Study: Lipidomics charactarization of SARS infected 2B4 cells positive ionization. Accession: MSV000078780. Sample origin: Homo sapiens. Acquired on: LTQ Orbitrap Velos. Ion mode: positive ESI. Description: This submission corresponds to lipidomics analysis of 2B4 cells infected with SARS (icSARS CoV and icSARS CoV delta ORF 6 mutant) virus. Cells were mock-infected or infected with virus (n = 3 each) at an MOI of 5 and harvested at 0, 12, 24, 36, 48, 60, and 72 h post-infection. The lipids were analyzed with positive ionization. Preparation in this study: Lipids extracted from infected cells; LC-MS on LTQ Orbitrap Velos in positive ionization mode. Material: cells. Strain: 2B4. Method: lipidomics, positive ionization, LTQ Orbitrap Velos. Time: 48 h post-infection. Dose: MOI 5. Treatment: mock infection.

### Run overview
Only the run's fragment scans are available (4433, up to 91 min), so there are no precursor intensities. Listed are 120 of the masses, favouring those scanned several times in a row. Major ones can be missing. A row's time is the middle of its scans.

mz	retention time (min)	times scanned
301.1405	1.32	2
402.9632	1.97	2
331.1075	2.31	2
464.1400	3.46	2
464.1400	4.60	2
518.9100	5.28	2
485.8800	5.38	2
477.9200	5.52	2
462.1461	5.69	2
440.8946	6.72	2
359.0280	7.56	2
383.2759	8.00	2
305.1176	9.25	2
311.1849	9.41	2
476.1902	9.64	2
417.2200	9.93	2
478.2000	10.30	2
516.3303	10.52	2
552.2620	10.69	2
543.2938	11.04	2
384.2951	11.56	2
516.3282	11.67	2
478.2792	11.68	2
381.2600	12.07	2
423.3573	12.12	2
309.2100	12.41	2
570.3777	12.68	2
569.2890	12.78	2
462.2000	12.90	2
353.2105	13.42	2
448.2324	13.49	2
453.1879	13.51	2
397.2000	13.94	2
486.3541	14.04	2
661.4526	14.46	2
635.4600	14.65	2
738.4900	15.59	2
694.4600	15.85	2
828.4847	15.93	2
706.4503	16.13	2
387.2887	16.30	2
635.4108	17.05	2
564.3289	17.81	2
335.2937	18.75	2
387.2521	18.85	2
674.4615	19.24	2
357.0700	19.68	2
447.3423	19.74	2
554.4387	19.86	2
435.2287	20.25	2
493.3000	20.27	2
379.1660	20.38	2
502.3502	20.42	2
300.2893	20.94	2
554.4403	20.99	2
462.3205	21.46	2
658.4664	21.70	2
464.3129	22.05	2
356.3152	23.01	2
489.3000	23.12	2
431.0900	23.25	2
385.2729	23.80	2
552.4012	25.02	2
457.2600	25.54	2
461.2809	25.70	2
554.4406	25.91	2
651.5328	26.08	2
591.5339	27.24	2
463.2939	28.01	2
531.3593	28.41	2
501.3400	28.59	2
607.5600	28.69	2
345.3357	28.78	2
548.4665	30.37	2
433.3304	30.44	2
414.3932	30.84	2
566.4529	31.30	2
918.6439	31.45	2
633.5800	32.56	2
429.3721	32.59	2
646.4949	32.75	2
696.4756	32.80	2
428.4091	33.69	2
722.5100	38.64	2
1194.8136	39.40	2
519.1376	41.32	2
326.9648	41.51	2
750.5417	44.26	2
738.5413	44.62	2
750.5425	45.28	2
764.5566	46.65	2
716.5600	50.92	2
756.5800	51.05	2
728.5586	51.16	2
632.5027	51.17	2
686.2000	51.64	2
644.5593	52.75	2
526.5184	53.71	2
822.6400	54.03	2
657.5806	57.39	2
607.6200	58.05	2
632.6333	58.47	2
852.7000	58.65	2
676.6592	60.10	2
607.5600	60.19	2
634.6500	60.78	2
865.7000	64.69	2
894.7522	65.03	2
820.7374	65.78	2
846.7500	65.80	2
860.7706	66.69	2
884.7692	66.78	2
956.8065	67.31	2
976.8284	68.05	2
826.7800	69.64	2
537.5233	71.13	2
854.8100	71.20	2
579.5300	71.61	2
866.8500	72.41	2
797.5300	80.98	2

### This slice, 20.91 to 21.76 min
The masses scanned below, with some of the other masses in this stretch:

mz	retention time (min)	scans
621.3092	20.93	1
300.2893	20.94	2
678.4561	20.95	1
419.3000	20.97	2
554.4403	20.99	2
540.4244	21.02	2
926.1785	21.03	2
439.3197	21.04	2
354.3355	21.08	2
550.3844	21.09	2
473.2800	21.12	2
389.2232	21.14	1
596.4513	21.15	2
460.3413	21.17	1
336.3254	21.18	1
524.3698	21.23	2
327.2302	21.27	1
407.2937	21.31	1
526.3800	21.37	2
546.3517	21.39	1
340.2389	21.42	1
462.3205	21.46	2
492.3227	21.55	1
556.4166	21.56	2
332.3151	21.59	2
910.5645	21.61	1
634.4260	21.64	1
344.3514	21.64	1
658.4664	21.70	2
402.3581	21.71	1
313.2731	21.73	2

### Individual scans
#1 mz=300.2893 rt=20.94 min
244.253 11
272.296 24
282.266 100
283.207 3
The ion is C18H38NO2+. Some main peaks are unassigned, so the spectrum may be mixed.

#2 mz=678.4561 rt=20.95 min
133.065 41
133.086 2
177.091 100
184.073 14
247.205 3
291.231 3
Best ion formula, uncertain: C38H64NO9+. (p = 0.66).
Annotated peaks:
177.091 C11H13O2+
133.065 C9H9O+

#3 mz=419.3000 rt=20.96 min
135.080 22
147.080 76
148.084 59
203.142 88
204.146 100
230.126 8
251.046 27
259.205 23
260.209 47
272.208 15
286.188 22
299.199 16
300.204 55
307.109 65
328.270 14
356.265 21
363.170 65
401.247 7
Low-mass fragments fit 135.080 C9H11O+. Candidate ion formulas, none certain: C23H39N4O3+ 0.09.

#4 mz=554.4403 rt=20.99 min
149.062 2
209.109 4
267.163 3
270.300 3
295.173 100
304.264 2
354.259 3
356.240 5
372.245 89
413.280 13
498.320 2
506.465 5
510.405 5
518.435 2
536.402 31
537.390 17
The ion is C32H60NO6+. This scan alone may not settle the call. Some main peaks are unassigned, so the spectrum may be mixed.

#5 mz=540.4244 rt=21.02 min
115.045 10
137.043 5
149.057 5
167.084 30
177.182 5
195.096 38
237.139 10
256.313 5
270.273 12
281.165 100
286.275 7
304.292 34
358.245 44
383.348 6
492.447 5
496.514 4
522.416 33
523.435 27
Best ion formula, uncertain: C31H58NO6+.

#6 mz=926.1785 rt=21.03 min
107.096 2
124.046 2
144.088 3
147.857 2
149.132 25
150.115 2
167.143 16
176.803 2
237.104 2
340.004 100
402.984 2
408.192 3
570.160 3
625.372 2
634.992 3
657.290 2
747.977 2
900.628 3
Low-mass fragments fit 167.143 C11H19O+, 149.132 C11H17+.

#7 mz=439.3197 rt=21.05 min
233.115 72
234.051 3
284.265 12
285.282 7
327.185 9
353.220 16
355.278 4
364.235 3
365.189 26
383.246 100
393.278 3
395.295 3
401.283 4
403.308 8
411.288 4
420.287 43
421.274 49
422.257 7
The ion is C29H43O3+. This scan alone may not settle the call. Some main peaks are unassigned, so the spectrum may be mixed.

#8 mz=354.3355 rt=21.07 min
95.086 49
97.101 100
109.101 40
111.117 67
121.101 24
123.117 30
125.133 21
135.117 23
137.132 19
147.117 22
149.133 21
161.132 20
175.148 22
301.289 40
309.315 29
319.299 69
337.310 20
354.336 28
The ion is C22H44NO2+. (p = 0.99).
Annotated peaks:
354.336 C22H44NO2+ (precursor)
337.310 C22H41O2+ (loss of NH3)
319.299 C22H39O+ (loss of H2O + NH3)
309.315 C21H41O+ (loss of CH3NO)
301.289 C22H37+ (loss of 2 H2O + NH3)
175.148 C13H19+
161.132 C12H17+
149.133 C11H17+
147.117 C11H15+
137.132 C10H17+
135.117 C10H15+
125.133 C9H17+
123.117 C9H15+
121.101 C9H13+
111.117 C8H15+
109.101 C8H13+
97.101 C7H13+
95.086 C7H11+

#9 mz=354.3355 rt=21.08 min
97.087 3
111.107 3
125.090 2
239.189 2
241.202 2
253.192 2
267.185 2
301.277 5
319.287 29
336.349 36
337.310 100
The ion is C22H44NO2+. This scan alone may not settle the call. (p = 0.91).
Annotated peaks:
337.310 C22H41O2+ (loss of NH3)

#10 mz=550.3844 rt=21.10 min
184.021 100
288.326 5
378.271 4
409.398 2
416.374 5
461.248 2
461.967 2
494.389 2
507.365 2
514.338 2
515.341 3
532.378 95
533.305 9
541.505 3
Best ion formula, uncertain: C28H57NO7P+. This scan alone may not settle the call.

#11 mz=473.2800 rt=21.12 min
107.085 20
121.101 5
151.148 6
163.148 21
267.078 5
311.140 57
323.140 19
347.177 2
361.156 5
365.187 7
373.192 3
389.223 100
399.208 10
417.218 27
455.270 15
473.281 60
Losses from the precursor: H2O to 455.270, C4H8 to 417.218. Candidate ion formulas, none certain: C28H42O4P+ 0.53. If C28H42O4P+: assigned ions: 455.270 C28H40O3P+, 417.218 C24H34O4P+, 399.208 C24H32O3P+, 389.223 C23H34O3P+, 365.187 C20H30O4P+, 361.156 C20H26O4P+, 323.140 C17H24O4P+, 311.140 C16H24O4P+, 267.078 C13H16O4P+, 163.148 C12H19+, 151.148 C11H19+, 121.101 C9H13+, 107.085 C8H11+.

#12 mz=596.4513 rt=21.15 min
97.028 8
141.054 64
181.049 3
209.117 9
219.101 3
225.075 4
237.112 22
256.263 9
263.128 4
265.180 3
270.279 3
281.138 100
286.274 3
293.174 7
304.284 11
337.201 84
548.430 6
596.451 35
Low-mass fragments fit 141.054 C7H9O3+, 97.028 C5H5O2+.

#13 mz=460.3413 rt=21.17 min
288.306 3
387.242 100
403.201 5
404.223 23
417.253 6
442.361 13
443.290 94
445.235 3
Best ion formula, uncertain: C28H46NO4+. This scan alone may not settle the call. Some main peaks are unassigned, so the spectrum may be mixed.

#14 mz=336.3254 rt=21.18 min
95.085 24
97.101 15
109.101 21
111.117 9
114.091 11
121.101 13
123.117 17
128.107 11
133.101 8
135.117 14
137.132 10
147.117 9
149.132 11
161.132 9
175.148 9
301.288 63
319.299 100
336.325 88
The ion is C22H42NO+. (p = 0.99).
Annotated peaks:
336.325 C22H42NO+ (precursor)
319.299 C22H39O+ (loss of NH3)
301.288 C22H37+ (loss of H2O + NH3)
175.148 C13H19+
161.132 C12H17+
149.132 C11H17+ (loss of C11H25NO)
147.117 C11H15+
137.132 C10H17+ (loss of C12H25NO)
135.117 C10H15+
133.101 C10H13+
128.107 C7H14NO+
123.117 C9H15+
121.101 C9H13+
114.091 C6H12NO+
111.117 C8H15+
109.101 C8H13+
97.101 C7H13+
95.085 C7H11+

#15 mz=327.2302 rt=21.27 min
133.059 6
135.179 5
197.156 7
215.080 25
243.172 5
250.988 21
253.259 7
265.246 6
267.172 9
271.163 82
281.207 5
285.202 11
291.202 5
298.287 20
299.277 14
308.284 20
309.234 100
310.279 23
Best ion formula, uncertain: C22H31O2+. This scan alone may not settle the call. Some main peaks are unassigned, so the spectrum may be mixed.

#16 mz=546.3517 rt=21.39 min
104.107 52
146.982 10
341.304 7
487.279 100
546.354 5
C26H54NO7P, seen as [M+Na]+: LPC 18:0.
Annotated peaks:
546.354 C26H54NNaO7P+ (precursor)
487.279 C23H45NaO7P+ (loss of C3H9N)
341.304 C21H41O3+
146.982 C2H5NaO4P+
104.107 C5H14NO+

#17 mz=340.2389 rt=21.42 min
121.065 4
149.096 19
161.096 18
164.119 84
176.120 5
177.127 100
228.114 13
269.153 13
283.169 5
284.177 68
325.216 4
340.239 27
Level 2: 2,2`-Methylenebis(6-tert-butyl-p-cresol) | C23H32O2 | [M]+ | Cc1cc(Cc2cc(C)cc(C(C)(C)C)c2O)c(O)c(C(C)(C)C)c1.
Annotated peaks:
340.239 C23H32O2+ (precursor)
325.216 C22H29O2+ (loss of CH3)
284.177 C19H24O2+•
283.169 C19H23O2+ (loss of C4H9)
269.153 C18H21O2+ (loss of C5H11)
228.114 C15H16O2+•
177.127 C12H17O+ (loss of C11H15O)
164.119 C11H16O+•
161.096 C11H13O+ (loss of C12H19O)
149.096 C10H13O+ (loss of C13H19O)
121.065 C8H9O+

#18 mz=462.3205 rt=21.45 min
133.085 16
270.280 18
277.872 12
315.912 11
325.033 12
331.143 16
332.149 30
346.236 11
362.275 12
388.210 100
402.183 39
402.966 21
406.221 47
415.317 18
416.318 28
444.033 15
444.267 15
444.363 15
Best ion formula, uncertain: C27H44NO5+.

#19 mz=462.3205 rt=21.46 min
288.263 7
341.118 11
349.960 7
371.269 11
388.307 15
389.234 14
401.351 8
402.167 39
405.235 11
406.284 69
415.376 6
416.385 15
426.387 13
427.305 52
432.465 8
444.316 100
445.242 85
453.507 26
Best ion formula, uncertain: C27H44NO5+. Some main peaks are unassigned, so the spectrum may be mixed.

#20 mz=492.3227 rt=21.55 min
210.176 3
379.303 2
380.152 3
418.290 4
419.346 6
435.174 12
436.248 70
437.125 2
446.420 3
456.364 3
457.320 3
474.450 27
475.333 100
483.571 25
Best ion formula, uncertain: C28H47NO4P+. Another ion of the same compound would help confirm this. Some main peaks are unassigned, so the spectrum may be mixed.

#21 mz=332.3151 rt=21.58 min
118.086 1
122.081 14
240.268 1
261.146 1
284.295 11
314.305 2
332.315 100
Best ion formula, uncertain: C19H42NO3+. (p = 0.62).
Annotated peaks:
332.315 C19H42NO3+ (precursor)
314.305 C19H40NO2+ (loss of H2O)
284.295 C18H38NO+ (loss of CH4O2)
240.268 C16H34N+ (loss of C3H8O3)
122.081 C4H12NO3+
118.086 C5H12NO2+

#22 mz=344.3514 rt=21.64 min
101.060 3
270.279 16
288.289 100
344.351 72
Best ion formula, uncertain: C21H46NO2+. (p = 0.51).
Annotated peaks:
344.351 C21H46NO2+ (precursor)
288.289 C17H38NO2+ (loss of C4H8)
270.279 C17H36NO+ (loss of C4H10O)

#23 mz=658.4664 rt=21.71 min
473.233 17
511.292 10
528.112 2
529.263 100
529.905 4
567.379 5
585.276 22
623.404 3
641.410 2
The ion is C39H64NO7+. This scan alone may not settle the call. Some main peaks are unassigned, so the spectrum may be mixed.

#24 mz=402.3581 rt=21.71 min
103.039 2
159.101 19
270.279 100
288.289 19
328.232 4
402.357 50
Best ion formula, uncertain: C23H48NO4+. (p = 0.72).
Annotated peaks:
402.357 C23H48NO4+ (precursor)
288.289 C17H38NO2+ (loss of C6H10O2)
270.279 C17H36NO+ (loss of C6H12O3)
159.101 C8H15O3+

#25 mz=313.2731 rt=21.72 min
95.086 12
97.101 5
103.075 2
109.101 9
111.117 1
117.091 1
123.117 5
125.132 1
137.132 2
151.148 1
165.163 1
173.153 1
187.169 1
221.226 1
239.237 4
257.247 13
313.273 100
The ion is C19H37O3+. (p = 1.00).
Annotated peaks:
313.273 C19H37O3+ (precursor)
257.247 C16H33O2+ (loss of C3H4O)
239.237 C16H31O+ (loss of C3H6O2)
221.226 C16H29+ (loss of C3H8O3)
187.169 C11H23O2+ (loss of C8H14O)
173.153 C10H21O2+ (loss of C9H16O)
165.163 C12H21+ (loss of C7H16O3)
151.148 C11H19+ (loss of C8H18O3)
137.132 C10H17+ (loss of C9H20O3)
125.132 C9H17+ (loss of C10H20O3)
123.117 C9H15+ (loss of C10H22O3)
117.091 C6H13O2+ (loss of C13H24O)
111.117 C8H15+
109.101 C8H13+
103.075 C5H11O2+
97.101 C7H13+
95.086 C7H11+

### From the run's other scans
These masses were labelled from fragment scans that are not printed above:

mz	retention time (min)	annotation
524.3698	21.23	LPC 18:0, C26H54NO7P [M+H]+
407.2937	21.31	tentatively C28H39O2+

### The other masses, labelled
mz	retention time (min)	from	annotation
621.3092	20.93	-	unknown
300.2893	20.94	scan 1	probably C18H38NO2+ (the spectrum may be mixed)
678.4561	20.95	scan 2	tentatively C38H64NO9+
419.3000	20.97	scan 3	unknown
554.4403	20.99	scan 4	probably C32H60NO6+ (the spectrum may be mixed)
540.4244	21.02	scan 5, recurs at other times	tentatively C31H58NO6+ (perhaps background, or a peak's tail)
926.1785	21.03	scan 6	unknown
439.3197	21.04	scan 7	probably C29H43O3+ (the spectrum may be mixed)
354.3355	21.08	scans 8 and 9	C22H44NO2+
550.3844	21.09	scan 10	tentatively C28H57NO7P+
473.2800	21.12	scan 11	unknown
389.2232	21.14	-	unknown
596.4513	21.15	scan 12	unknown
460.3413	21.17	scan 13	tentatively C28H46NO4+ (the spectrum may be mixed)
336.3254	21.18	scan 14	C22H42NO+
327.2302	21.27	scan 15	tentatively C22H31O2+ (the spectrum may be mixed)
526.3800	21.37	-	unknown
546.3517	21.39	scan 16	putatively LPC 18:0, C26H54NO7P [M+Na]+
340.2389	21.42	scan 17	putatively 2,2`-Methylenebis(6-tert-butyl-p-cresol), C23H32O2 [M]+, usually a lab contaminant
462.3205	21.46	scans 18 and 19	tentatively C27H44NO5+
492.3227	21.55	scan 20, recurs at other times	tentatively C28H47NO4P+ (the spectrum may be mixed) (perhaps background, or a peak's tail)
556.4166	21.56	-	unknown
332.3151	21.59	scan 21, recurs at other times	tentatively C19H42NO3+ (perhaps background, or a peak's tail)
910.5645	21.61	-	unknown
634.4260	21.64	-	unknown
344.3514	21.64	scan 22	tentatively C21H46NO2+
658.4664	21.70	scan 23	probably C39H64NO7+ (the spectrum may be mixed)
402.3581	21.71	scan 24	tentatively C23H48NO4+
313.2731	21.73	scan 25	C19H37O3+